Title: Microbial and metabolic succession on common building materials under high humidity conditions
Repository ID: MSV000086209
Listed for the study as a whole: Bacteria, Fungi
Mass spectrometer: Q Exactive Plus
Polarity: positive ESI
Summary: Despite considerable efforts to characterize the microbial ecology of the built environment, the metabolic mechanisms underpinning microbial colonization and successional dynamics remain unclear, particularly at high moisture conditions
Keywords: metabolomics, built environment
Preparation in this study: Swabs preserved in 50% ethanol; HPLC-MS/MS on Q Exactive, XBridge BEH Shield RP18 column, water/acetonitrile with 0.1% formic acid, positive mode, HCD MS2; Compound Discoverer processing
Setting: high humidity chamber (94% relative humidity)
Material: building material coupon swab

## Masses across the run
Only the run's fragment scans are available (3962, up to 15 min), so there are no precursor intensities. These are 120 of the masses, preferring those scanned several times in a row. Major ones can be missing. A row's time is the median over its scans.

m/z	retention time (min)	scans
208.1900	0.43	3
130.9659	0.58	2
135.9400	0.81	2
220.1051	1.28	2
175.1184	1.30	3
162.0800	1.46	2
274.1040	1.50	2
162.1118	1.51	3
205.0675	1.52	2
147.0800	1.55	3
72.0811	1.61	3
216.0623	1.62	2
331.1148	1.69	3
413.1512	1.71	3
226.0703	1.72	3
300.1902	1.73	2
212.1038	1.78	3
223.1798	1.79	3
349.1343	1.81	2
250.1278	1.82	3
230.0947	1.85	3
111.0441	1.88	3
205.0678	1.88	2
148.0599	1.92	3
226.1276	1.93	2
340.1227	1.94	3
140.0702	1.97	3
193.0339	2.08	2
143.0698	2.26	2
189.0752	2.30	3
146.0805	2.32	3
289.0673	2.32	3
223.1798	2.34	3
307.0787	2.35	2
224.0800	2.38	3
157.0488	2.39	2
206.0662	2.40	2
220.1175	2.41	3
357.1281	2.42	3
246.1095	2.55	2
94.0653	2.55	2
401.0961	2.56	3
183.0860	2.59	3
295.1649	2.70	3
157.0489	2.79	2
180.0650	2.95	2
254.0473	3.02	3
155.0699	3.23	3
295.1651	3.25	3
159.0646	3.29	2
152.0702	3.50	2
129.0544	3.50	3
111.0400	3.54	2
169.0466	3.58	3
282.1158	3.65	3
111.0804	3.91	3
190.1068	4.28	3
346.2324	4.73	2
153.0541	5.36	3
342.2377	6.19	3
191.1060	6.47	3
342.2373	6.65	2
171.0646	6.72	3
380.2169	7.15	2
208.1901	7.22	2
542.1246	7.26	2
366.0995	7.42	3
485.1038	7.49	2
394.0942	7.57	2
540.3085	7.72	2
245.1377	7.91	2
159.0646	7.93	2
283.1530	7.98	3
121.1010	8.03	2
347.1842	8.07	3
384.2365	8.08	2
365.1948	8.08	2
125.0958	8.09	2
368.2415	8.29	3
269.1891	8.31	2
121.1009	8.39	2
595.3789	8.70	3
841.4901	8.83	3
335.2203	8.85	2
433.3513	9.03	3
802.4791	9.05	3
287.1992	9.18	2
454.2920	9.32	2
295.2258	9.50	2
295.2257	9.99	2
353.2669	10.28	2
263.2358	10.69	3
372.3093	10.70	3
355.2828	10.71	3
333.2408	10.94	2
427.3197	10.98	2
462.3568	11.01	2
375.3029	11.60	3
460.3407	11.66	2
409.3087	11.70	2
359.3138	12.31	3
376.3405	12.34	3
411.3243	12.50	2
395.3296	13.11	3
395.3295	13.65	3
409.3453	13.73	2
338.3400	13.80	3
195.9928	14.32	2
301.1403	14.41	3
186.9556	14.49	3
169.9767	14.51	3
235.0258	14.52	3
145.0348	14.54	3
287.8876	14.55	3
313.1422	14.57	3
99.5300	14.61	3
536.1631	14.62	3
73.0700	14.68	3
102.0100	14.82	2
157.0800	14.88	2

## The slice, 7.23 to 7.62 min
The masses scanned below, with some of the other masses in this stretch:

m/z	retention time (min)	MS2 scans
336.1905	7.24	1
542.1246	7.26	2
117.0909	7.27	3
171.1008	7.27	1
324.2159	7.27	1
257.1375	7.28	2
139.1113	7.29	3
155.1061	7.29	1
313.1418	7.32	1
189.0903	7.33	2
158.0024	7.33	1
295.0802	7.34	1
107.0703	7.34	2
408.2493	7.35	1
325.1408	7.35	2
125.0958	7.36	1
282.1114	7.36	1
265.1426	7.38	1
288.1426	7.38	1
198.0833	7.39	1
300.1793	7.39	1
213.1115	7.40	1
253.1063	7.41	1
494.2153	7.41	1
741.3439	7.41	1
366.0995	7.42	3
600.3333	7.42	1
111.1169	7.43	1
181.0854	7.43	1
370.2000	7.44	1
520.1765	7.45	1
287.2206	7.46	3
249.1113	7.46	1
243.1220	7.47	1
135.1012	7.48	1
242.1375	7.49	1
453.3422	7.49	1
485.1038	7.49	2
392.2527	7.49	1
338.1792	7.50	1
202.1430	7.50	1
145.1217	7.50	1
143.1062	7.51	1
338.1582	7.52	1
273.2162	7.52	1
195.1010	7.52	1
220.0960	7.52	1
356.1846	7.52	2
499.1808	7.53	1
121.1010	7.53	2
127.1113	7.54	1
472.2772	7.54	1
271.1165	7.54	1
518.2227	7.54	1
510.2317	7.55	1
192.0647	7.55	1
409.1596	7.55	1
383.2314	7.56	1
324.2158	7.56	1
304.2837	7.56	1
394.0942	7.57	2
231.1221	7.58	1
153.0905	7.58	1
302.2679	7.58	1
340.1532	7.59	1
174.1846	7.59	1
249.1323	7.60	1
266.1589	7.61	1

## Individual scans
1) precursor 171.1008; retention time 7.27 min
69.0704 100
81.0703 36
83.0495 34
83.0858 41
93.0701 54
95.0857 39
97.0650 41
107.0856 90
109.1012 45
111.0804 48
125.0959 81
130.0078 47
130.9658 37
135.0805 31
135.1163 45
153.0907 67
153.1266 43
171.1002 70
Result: Ion C9H15O3+, likely [M+H]+ of C9H14O3; structure open.
Peak assignments:
  m/z 69.0704 C5H9+
  m/z 81.0703 C6H9+ (C3H6O3 lost)
  m/z 83.0495 C5H7O+ (C4H8O2 lost)
  m/z 83.0858 C6H11+ (C3H4O3 lost)
  m/z 93.0701 C7H9+ (C2H6O3 lost)
  m/z 95.0857 C7H11+ (C2H4O3 lost)
  m/z 97.0650 C6H9O+ (C3H6O2 lost)
  m/z 107.0856 C8H11+ (CH2O2 + H2O lost)
  m/z 109.1012 C8H13+ (CH2O3 lost)
  m/z 111.0804 C7H11O+ (C2H4O2 lost)
  m/z 125.0959 C8H13O+ (CH2O2 lost)
  m/z 135.0805 C9H11O+ (2 H2O lost)
  m/z 153.0907 C9H13O2+ (H2O lost)
  m/z 171.1002 C9H15O3+ precursor
Possible structures for C9H14O3 [M+H]+ (probability):
  4-hydroxybut-2-enyl 2-methylbut-2-enoate, CC=C(C)C(=O)OCC=CCO, p=19%
  Myrotheciumone A, CC1C2CC(=O)OC2CC1(C)O, p=5%
  other, p=76%

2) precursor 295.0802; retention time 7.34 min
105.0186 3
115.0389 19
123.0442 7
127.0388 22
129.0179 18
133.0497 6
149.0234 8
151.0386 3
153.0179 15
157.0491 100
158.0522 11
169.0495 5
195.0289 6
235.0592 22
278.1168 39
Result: Ion formula probably C14H15O7+.
Peak assignments:
  m/z 115.0389 C5H7O3+
  m/z 123.0442 C7H7O2+
  m/z 127.0388 C6H7O3+
  m/z 129.0179 C5H5O4+
  m/z 133.0497 C5H9O4+
  m/z 149.0234 C8H5O3+
  m/z 153.0179 C7H5O4+
  m/z 157.0491 C7H9O4+
  m/z 169.0495 C8H9O4+
  m/z 195.0289 C9H7O5+
  m/z 235.0592 C12H11O5+ (C2H4O2 lost)

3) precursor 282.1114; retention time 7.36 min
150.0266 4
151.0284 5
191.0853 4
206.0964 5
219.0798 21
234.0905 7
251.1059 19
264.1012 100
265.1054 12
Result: [M+H]+ of C17H15NO3; best candidate, uncertain: Noroliveroline, OC1c2ccccc2-c2c3c(cc4c2C1NCC4)OCO3.
Peak assignments:
  m/z 206.0964 C15H12N+ (C2H4O3 lost)
  m/z 219.0798 C16H11O+ (CH5NO2 lost)
  m/z 234.0905 C16H12NO+ (CH4O2 lost)
  m/z 264.1012 C17H14NO2+ (H2O lost)
Possible structures for C17H15NO3 [M+H]+ (probability):
  Noroliveroline, OC1c2ccccc2-c2c3c(cc4c2C1NCC4)OCO3, p=69%
  other, p=31%

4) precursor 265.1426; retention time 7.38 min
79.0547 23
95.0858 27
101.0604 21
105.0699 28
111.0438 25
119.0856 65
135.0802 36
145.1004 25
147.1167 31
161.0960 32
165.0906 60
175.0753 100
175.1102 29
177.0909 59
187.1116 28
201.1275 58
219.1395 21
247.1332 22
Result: Ion formula C15H21O4+; adduct and structure open.
Peak assignments:
  m/z 79.0547 C6H7+
  m/z 95.0858 C7H11+
  m/z 101.0604 C5H9O2+
  m/z 105.0699 C8H9+
  m/z 111.0438 C6H7O2+
  m/z 119.0856 C9H11+
  m/z 135.0802 C9H11O+
  m/z 145.1004 C11H13+
  m/z 147.1167 C11H15+
  m/z 161.0960 C11H13O+
  m/z 165.0906 C10H13O2+
  m/z 175.0753 C11H11O2+ (C4H10O2 lost)
  m/z 177.0909 C11H13O2+ (C4H8O2 lost)
  m/z 187.1116 C13H15O+ (C2H6O3 lost)
  m/z 201.1275 C14H17O+ (CH2O2 + H2O lost)
  m/z 247.1332 C15H19O3+ (H2O lost)

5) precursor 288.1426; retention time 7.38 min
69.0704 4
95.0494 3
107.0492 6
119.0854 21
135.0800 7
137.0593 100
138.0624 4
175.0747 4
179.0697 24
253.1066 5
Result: Ion C13H22NO6+, likely [M+NH4]+ of C13H18O6; structure open.
Peak assignments:
  m/z 69.0704 C5H9+
  m/z 107.0492 C7H7O+
  m/z 119.0854 C9H11+
  m/z 135.0800 C9H11O+
  m/z 137.0593 C8H9O2+
  m/z 175.0747 C11H11O2+
  m/z 179.0697 C10H11O3+
  m/z 253.1066 C13H17O5+ (H2O + NH3 lost)

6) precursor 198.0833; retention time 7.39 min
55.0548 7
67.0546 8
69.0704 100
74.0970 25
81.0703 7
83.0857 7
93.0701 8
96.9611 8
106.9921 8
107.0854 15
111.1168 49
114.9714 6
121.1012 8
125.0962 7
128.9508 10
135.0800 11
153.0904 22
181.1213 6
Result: Small ions: 125.0962 C8H13O+, 121.1012 C9H13+. No confident formula. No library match.

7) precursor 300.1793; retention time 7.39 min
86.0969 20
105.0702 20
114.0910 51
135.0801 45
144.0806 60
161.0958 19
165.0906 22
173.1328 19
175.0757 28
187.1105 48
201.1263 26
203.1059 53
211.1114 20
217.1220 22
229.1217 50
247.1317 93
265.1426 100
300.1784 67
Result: Ion formula C15H26NO5+; adduct and structure open.
Peak assignments:
  m/z 105.0702 C8H9+
  m/z 135.0801 C9H11O+
  m/z 161.0958 C11H13O+
  m/z 165.0906 C10H13O2+
  m/z 173.1328 C13H17+
  m/z 201.1263 C14H17O+
  m/z 203.1059 C13H15O2+
  m/z 211.1114 C15H15O+
  m/z 217.1220 C14H17O2+
  m/z 229.1217 C15H17O2+
  m/z 247.1317 C15H19O3+ (2 H2O + NH3 lost)
  m/z 265.1426 C15H21O4+ (H2O + NH3 lost)
  m/z 300.1784 C15H26NO5+ precursor

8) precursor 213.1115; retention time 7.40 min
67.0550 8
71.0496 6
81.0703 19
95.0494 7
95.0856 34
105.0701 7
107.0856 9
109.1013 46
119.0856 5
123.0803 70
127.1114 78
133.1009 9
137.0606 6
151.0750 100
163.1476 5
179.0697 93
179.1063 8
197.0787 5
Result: Ion formula C11H17O4+; adduct and structure open.
Peak assignments:
  m/z 67.0550 C5H7+
  m/z 71.0496 C4H7O+
  m/z 81.0703 C6H9+
  m/z 95.0494 C6H7O+
  m/z 95.0856 C7H11+
  m/z 105.0701 C8H9+
  m/z 107.0856 C8H11+
  m/z 109.1013 C8H13+
  m/z 119.0856 C9H11+ (C2H6O4 lost)
  m/z 123.0803 C8H11O+ (C3H6O3 lost)
  m/z 127.1114 C8H15O+ (C3H2O3 lost)
  m/z 133.1009 C10H13+ (CH4O4 lost)
  m/z 151.0750 C9H11O2+ (C2H6O2 lost)
  m/z 179.0697 C10H11O3+

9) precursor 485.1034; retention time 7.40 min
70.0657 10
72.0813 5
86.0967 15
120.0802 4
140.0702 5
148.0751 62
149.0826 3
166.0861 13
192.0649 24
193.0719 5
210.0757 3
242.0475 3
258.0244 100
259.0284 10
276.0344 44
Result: Small ions: 86.0967 C5H12N+, 72.0813 C4H10N+, 70.0657 C4H8N+. Commonly read as 86.0967 (leucine or isoleucine immonium), though other structures fit. Candidate ion formulas, none certain: C19H21N2O13+, score 0.16. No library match.

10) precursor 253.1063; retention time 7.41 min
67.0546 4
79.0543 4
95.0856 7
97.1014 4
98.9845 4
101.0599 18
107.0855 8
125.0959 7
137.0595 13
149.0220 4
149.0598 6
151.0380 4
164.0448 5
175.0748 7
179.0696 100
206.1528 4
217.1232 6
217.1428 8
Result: Elutes with scan 5, and together they fit one molecule, C13H18O6, as [M+NH4]+ there and [M+H-H2O]+ here. So this ion is probably C13H17O5+.
Peak assignments:
  m/z 79.0543 C6H7+
  m/z 95.0856 C7H11+
  m/z 101.0599 C5H9O2+
  m/z 107.0855 C8H11+
  m/z 125.0959 C8H13O+
  m/z 137.0595 C8H9O2+
  m/z 149.0598 C9H9O2+
  m/z 151.0380 C8H7O3+
  m/z 175.0748 C11H11O2+ (C2H6O3 lost)
  m/z 179.0696 C10H11O3+ (C3H6O2 lost)

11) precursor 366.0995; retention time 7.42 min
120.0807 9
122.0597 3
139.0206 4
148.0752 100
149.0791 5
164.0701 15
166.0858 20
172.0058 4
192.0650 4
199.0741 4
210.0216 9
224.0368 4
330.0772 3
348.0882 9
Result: Ion formula probably C17H20NO6S+.
Peak assignments:
  m/z 120.0807 C8H10N+
  m/z 148.0752 C9H10NO+
  m/z 164.0701 C9H10NO2+
  m/z 166.0858 C9H12NO2+
  m/z 192.0650 C10H10NO3+
  m/z 210.0216 C9H8NO3S+
  m/z 224.0368 C10H10NO3S+
  m/z 348.0882 C17H18NO5S+ (H2O lost)

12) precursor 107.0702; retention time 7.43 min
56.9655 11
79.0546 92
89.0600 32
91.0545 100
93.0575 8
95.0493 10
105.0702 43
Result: Ion C4H11O3+, likely [M+H]+ of C4H10O3; structure open. Some main peaks are unassigned, so the spectrum may be mixed.

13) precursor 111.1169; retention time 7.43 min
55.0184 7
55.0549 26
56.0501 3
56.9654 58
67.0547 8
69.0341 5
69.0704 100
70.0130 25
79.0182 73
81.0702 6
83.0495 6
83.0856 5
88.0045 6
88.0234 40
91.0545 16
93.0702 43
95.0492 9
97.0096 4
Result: Ion formula C8H15+; adduct and structure open. This scan alone may not settle the call.

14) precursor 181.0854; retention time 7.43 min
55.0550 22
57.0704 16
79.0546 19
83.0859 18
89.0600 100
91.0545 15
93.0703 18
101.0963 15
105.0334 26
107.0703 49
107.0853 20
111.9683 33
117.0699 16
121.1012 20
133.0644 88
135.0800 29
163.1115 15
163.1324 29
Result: Ion C10H13O3+, likely [M+H]+ of C10H12O3; structure open.
Peak assignments:
  m/z 55.0550 C4H7+
  m/z 57.0704 C4H9+
  m/z 79.0546 C6H7+
  m/z 83.0859 C6H11+ (C4H2O3 lost)
  m/z 89.0600 C4H9O2+ (C6H4O lost)
  m/z 91.0545 C7H7+ (C3H6O3 lost)
  m/z 93.0703 C7H9+ (C3H4O3 lost)
  m/z 105.0334 C7H5O+ (C3H8O2 lost)
  m/z 107.0853 C8H11+ (C2H2O3 lost)
  m/z 117.0699 C9H9+ (CH2O2 + H2O lost)
  m/z 133.0644 C9H9O+ (CH4O2 lost)
  m/z 135.0800 C9H11O+ (CH2O2 lost)

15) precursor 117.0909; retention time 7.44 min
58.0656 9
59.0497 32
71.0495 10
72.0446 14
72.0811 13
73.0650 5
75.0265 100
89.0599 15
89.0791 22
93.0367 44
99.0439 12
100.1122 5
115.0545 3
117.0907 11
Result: Ion C6H13O2+, likely [M+H]+ of C6H12O2; structure open. Some main peaks are unassigned, so the spectrum may be mixed.

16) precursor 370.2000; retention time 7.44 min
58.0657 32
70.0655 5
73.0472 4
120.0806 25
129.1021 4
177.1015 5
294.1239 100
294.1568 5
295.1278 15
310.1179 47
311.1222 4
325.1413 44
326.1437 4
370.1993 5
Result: Ion formula C22H28NO4+; adduct and structure open. Likely class: 6,6a-secoaporphines.
Peak assignments:
  m/z 58.0657 C3H8N+
  m/z 70.0655 C4H8N+
  m/z 120.0806 C8H10N+
  m/z 294.1239 C19H18O3+•
  m/z 370.1993 C22H28NO4+ precursor
Possible structures (probability):
  COc1cc2ccc3c(CCN(C)C)cc(OC)c(OC)c3c2cc1OC as [M+H]+, p=7%
  N-Methylglaucine, COc1cc2c(cc1OC)-c1c(OC)c(OC)cc3c1C(C2)[N+](C)(C)CC3 as [M]+, p=6%
  O,O'-Dimethylmagnoflorine, COc1ccc2c(c1OC)-c1c(OC)c(OC)cc3c1C(C2)[N+](C)(C)CC3 as [M]+, p=4%
  other, p=83%

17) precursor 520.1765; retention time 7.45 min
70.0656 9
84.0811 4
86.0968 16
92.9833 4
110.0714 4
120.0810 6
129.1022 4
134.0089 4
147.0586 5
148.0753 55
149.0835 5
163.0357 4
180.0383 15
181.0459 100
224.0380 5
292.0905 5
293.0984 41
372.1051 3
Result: Small ions: 120.0810 C8H10N+, 86.0968 C5H12N+, 70.0656 C4H8N+. Commonly read as 86.0968 (leucine or isoleucine immonium), though other structures fit. No confident formula. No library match.

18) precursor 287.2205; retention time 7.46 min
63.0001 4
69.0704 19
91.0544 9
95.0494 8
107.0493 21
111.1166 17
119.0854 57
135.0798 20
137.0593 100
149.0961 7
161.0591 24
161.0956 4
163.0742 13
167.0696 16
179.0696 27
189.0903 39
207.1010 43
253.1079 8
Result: Ion formula probably C16H31O4+. This scan alone may not settle the call.
Peak assignments:
  m/z 69.0704 C5H9+
  m/z 91.0544 C7H7+
  m/z 95.0494 C6H7O+
  m/z 107.0493 C7H7O+
  m/z 111.1166 C8H15+
  m/z 119.0854 C9H11+
  m/z 135.0798 C9H11O+
  m/z 137.0593 C8H9O2+
  m/z 149.0961 C10H13O+
Possible structures for C16H30O4 [M+H]+ (probability):
  2,2,4-Trimethyl-1,3-pentadienol diisobutyrate, CC(C)C(=O)OCC(C)(C)C(OC(=O)C(C)C)C(C)C, p=16%
  other, p=84%

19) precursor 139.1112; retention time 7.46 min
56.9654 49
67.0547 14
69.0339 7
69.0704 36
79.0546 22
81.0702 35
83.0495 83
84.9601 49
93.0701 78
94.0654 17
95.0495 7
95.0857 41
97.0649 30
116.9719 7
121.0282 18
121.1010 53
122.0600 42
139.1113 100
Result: Ion formula C9H15O+; adduct and structure open.
Peak assignments:
  m/z 67.0547 C5H7+ (C4H8O lost)
  m/z 69.0339 C4H5O+ (C5H10 lost)
  m/z 69.0704 C5H9+ (C4H6O lost)
  m/z 79.0546 C6H7+ (C3H8O lost)
  m/z 81.0702 C6H9+ (C3H6O lost)
  m/z 83.0495 C5H7O+ (C4H8 lost)
  m/z 93.0701 C7H9+ (C2H6O lost)
  m/z 95.0495 C6H7O+ (C3H8 lost)
  m/z 95.0857 C7H11+ (C2H4O lost)
  m/z 97.0649 C6H9O+ (C3H6 lost)
  m/z 121.1010 C9H13+ (H2O lost)
  m/z 139.1113 C9H15O+ precursor

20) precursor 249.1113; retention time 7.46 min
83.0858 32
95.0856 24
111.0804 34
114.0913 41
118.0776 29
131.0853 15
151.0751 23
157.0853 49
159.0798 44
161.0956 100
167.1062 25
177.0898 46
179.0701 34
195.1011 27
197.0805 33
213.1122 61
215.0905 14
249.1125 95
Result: Ion formula C14H17O4+; adduct and structure open.
Peak assignments:
  m/z 83.0858 C6H11+
  m/z 95.0856 C7H11+
  m/z 111.0804 C7H11O+
  m/z 118.0776 C9H10+•
  m/z 131.0853 C10H11+
  m/z 151.0751 C9H11O2+ (C5H6O2 lost)
  m/z 157.0853 C8H13O3+ (C6H4O lost)
  m/z 159.0798 C11H11O+ (C3H6O3 lost)
  m/z 161.0956 C11H13O+ (C3H4O3 lost)
  m/z 167.1062 C10H15O2+ (C4H2O2 lost)
  m/z 179.0701 C10H11O3+ (C4H6O lost)
  m/z 195.1011 C11H15O3+ (C3H2O lost)
  m/z 197.0805 C10H13O4+ (C4H4 lost)
  m/z 249.1125 C14H17O4+ precursor

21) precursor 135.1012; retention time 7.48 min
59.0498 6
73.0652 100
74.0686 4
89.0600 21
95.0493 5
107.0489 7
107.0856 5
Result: [M+H]+ of C6H14O3, probably 2-(2-Ethoxyethoxy)ethanol, CCOCCOCCO. Likely class: Organooxygen compounds.
Peak assignments:
  m/z 59.0498 C3H7O+ (C3H8O2 lost)
  m/z 73.0652 C4H9O+ (C2H6O2 lost)
  m/z 89.0600 C4H9O2+ (C2H6O lost)
Possible structures for C6H14O3 [M+H]+ (probability):
  2-(2-Ethoxyethoxy)ethanol, CCOCCOCCO, p=80%
  other, p=20%

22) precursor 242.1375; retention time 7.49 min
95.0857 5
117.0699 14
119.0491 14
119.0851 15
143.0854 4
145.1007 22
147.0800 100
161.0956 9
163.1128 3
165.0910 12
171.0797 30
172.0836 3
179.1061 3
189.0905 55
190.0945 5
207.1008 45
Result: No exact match. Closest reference: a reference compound, C=C1C(=O)OC2C1CCC(C)C1(CCC(=O)O1)C2(C)O ([M+NH4]+ 298.1649), shifted by -56.0262 (-C3H4O). So [M+NH4]+ of C12H16O4. Treat the relationship as a lead only.
Peak assignments:
  m/z 95.0857 C7H11+
  m/z 117.0699 C9H9+
  m/z 119.0491 C8H7O+
  m/z 119.0851 C9H11+
  m/z 143.0854 C11H11+
  m/z 145.1007 C11H13+
  m/z 147.0800 C10H11O+
  m/z 161.0956 C11H13O+
  m/z 165.0910 C10H13O2+ (C2H7NO2 lost)
  m/z 171.0797 C12H11O+
  m/z 179.1061 C11H15O2+ (CH5NO2 lost)
  m/z 189.0905 C12H13O2+ (2 H2O + NH3 lost)
  m/z 207.1008 C12H15O3+ (H2O + NH3 lost)

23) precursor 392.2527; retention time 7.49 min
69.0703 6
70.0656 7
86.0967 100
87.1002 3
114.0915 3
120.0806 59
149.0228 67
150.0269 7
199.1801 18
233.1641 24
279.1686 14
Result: Ion C21H34N3O4+, likely [M+H]+ of C21H33N3O4; structure open.
Peak assignments:
  m/z 69.0703 C5H9+
  m/z 70.0656 C4H8N+
  m/z 86.0967 C5H12N+
  m/z 120.0806 C8H10N+
  m/z 149.0228 C8H5O3+
  m/z 199.1801 C11H23N2O+
  m/z 233.1641 C14H21N2O+
Possible structures for C21H33N3O4 [M+H]+ (probability):
  Ile-Phe-Ile, CCC(C)C(N)C(=O)NC(Cc1ccccc1)C(=O)NC(C(=O)O)C(C)CC, p=9%
  Leu-Phe-Ile, CCC(C)C(NC(=O)C(Cc1ccccc1)NC(=O)C(N)CC(C)C)C(=O)O, p=7%
  Leu-Phe-Leu, CC(C)CC(N)C(=O)NC(Cc1ccccc1)C(=O)NC(CC(C)C)C(=O)O, p=5%
  Ile-Phe-Leu, CCC(C)C(N)C(=O)NC(Cc1ccccc1)C(=O)NC(CC(C)C)C(=O)O, p=3%
  other, p=76%

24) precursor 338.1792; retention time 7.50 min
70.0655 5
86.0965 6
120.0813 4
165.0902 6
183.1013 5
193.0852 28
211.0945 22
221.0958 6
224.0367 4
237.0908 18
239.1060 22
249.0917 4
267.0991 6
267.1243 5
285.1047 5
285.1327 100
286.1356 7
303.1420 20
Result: A weak lead: MG 11:2;O4, C14H24O8, [M+NH4]+.
Peak assignments:
  m/z 165.0902 C10H13O2+
  m/z 183.1013 C10H15O3+
  m/z 193.0852 C11H13O3+
  m/z 285.1327 C14H21O6+ (2 H2O + NH3 lost)

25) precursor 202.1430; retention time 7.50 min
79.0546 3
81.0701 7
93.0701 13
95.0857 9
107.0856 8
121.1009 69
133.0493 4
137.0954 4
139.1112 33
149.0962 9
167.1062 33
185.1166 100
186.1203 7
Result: Ion C10H20NO3+, likely [M+NH4]+ of C10H16O3; structure open.
Peak assignments:
  m/z 81.0701 C6H9+
  m/z 93.0701 C7H9+
  m/z 95.0857 C7H11+
  m/z 107.0856 C8H11+
  m/z 121.1009 C9H13+
  m/z 139.1112 C9H15O+ (CH5NO2 lost)
  m/z 149.0962 C10H13O+ (2 H2O + NH3 lost)
  m/z 167.1062 C10H15O2+ (H2O + NH3 lost)
  m/z 185.1166 C10H17O3+ (NH3 lost)

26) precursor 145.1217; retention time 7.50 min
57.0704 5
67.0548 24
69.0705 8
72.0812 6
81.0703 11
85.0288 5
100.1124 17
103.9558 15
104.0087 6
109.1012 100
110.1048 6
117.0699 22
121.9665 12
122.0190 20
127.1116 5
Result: Ion C8H17O2+, likely [M+H]+ of C8H16O2; structure open.
Peak assignments:
  m/z 57.0704 C4H9+ (C4H8O2 lost)
  m/z 67.0548 C5H7+
  m/z 69.0705 C5H9+ (C3H8O2 lost)
  m/z 81.0703 C6H9+
  m/z 109.1012 C8H13+ (2 H2O lost)
  m/z 127.1116 C8H15O+ (H2O lost)

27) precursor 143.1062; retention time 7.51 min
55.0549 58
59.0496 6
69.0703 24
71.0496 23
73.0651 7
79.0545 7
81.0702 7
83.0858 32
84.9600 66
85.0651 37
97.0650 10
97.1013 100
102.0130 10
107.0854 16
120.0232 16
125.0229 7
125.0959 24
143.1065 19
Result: Ion C8H15O2+, likely [M+H]+ of C8H14O2; structure open.
Peak assignments:
  m/z 55.0549 C4H7+ (C4H8O2 lost)
  m/z 59.0496 C3H7O+ (C5H8O lost)
  m/z 69.0703 C5H9+ (C3H6O2 lost)
  m/z 71.0496 C4H7O+ (C4H8O lost)
  m/z 73.0651 C4H9O+ (C4H6O lost)
  m/z 79.0545 C6H7+
  m/z 81.0702 C6H9+ (C2H6O2 lost)
  m/z 83.0858 C6H11+ (C2H4O2 lost)
  m/z 85.0651 C5H9O+ (C3H6O lost)
  m/z 97.0650 C6H9O+ (C2H6O lost)
  m/z 97.1013 C7H13+ (CH2O2 lost)
  m/z 107.0854 C8H11+ (2 H2O lost)
  m/z 125.0959 C8H13O+ (H2O lost)
  m/z 143.1065 C8H15O2+ precursor

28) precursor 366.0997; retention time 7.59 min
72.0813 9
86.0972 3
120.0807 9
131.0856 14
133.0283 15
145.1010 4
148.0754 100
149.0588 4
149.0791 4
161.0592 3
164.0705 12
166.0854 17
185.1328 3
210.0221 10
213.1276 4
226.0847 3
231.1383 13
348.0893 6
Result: Ion formula probably C17H20NO6S+.
Peak assignments:
  m/z 72.0813 C4H10N+
  m/z 120.0807 C8H10N+
  m/z 131.0856 C10H11+
  m/z 133.0283 C8H5O2+
  m/z 148.0754 C9H10NO+
  m/z 164.0705 C9H10NO2+
  m/z 166.0854 C9H12NO2+
  m/z 210.0221 C9H8NO3S+
  m/z 213.1276 C15H17O+
  m/z 231.1383 C15H19O2+
  m/z 348.0893 C17H18NO5S+ (H2O lost)

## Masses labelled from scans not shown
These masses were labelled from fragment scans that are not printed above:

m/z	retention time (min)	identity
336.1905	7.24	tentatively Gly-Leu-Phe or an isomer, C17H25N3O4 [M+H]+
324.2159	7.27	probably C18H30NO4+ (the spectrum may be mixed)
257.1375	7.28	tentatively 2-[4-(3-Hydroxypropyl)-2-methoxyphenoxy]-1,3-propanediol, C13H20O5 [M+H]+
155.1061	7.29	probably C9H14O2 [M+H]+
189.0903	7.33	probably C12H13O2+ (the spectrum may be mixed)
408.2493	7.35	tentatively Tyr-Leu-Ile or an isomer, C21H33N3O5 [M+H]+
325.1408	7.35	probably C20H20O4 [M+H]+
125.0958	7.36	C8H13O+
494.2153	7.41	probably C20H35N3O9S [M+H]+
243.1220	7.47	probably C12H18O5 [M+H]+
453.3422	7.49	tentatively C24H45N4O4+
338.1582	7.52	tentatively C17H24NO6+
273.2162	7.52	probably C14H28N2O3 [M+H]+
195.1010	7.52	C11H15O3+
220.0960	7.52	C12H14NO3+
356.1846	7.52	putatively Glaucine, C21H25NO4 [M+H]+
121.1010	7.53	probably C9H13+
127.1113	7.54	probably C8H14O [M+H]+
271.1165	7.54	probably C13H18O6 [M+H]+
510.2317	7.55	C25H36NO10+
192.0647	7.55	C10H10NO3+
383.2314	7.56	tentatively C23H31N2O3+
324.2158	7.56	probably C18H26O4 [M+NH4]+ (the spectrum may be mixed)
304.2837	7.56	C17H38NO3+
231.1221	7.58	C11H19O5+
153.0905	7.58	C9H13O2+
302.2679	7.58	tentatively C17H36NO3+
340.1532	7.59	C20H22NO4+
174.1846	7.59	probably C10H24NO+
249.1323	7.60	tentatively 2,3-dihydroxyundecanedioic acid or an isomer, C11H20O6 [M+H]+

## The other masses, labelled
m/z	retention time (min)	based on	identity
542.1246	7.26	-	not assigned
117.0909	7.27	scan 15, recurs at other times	probably C6H12O2 [M+H]+ (the spectrum may be mixed) (perhaps background, or a peak's tail)
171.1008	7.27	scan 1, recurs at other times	probably C9H14O3 [M+H]+ (perhaps background, or a peak's tail)
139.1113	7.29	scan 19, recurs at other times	C9H15O+ (perhaps background, or a peak's tail)
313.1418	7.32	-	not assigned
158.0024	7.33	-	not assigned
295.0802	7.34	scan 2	tentatively C14H15O7+
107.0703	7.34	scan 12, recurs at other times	probably C4H10O3 [M+H]+ (the spectrum may be mixed) (perhaps background, or a peak's tail)
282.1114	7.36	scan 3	tentatively Noroliveroline, C17H15NO3 [M+H]+
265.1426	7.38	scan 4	C15H21O4+
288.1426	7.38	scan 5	probably C13H18O6 [M+NH4]+
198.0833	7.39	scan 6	not assigned
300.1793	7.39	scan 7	C15H26NO5+
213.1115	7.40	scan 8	C11H17O4+
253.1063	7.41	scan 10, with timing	probably [M+H-H2O]+ of the molecule that gives 288.1426 (C13H18O6)
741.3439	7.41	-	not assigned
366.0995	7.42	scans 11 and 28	tentatively C17H20NO6S+
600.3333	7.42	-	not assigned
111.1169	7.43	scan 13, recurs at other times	probably C8H15+ (perhaps background, or a peak's tail)
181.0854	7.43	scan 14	probably C10H12O3 [M+H]+
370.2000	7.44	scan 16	C22H28NO4+
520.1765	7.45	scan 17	not assigned
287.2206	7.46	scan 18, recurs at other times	tentatively C16H31O4+ (perhaps background, or a peak's tail)
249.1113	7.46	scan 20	C14H17O4+
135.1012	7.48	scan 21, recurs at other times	likely 2-(2-Ethoxyethoxy)ethanol, C6H14O3 [M+H]+, usually a lab contaminant (perhaps background, or a peak's tail)
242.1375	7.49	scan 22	probably C12H16O4 [M+NH4]+
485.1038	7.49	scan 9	not assigned
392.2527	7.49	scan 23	probably C21H33N3O4 [M+H]+
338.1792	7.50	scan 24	tentatively MG 11:2;O4, C14H24O8 [M+NH4]+
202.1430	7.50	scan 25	probably C10H16O3 [M+NH4]+
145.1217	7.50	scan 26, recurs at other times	probably C8H16O2 [M+H]+ (perhaps background, or a peak's tail)
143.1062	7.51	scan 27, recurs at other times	probably C8H14O2 [M+H]+ (perhaps background, or a peak's tail)
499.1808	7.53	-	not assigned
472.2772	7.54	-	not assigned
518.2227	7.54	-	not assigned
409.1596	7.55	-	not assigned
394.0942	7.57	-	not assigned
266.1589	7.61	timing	probably [M+NH4]+ of the molecule that gives 249.1323 (tentatively 2,3-dihydroxyundecanedioic acid or an isomer)

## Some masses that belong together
- At 7.38 min, 2 masses probably come from one molecule, C13H18O6: 288.1426 [M+NH4]+ and 253.1063 [M+H-H2O]+.
- At 7.60 min, 2 masses probably come from one molecule, tentatively 2,3-dihydroxyundecanedioic acid or an isomer (C11H20O6): 249.1323 [M+H]+ and 266.1589 [M+NH4]+.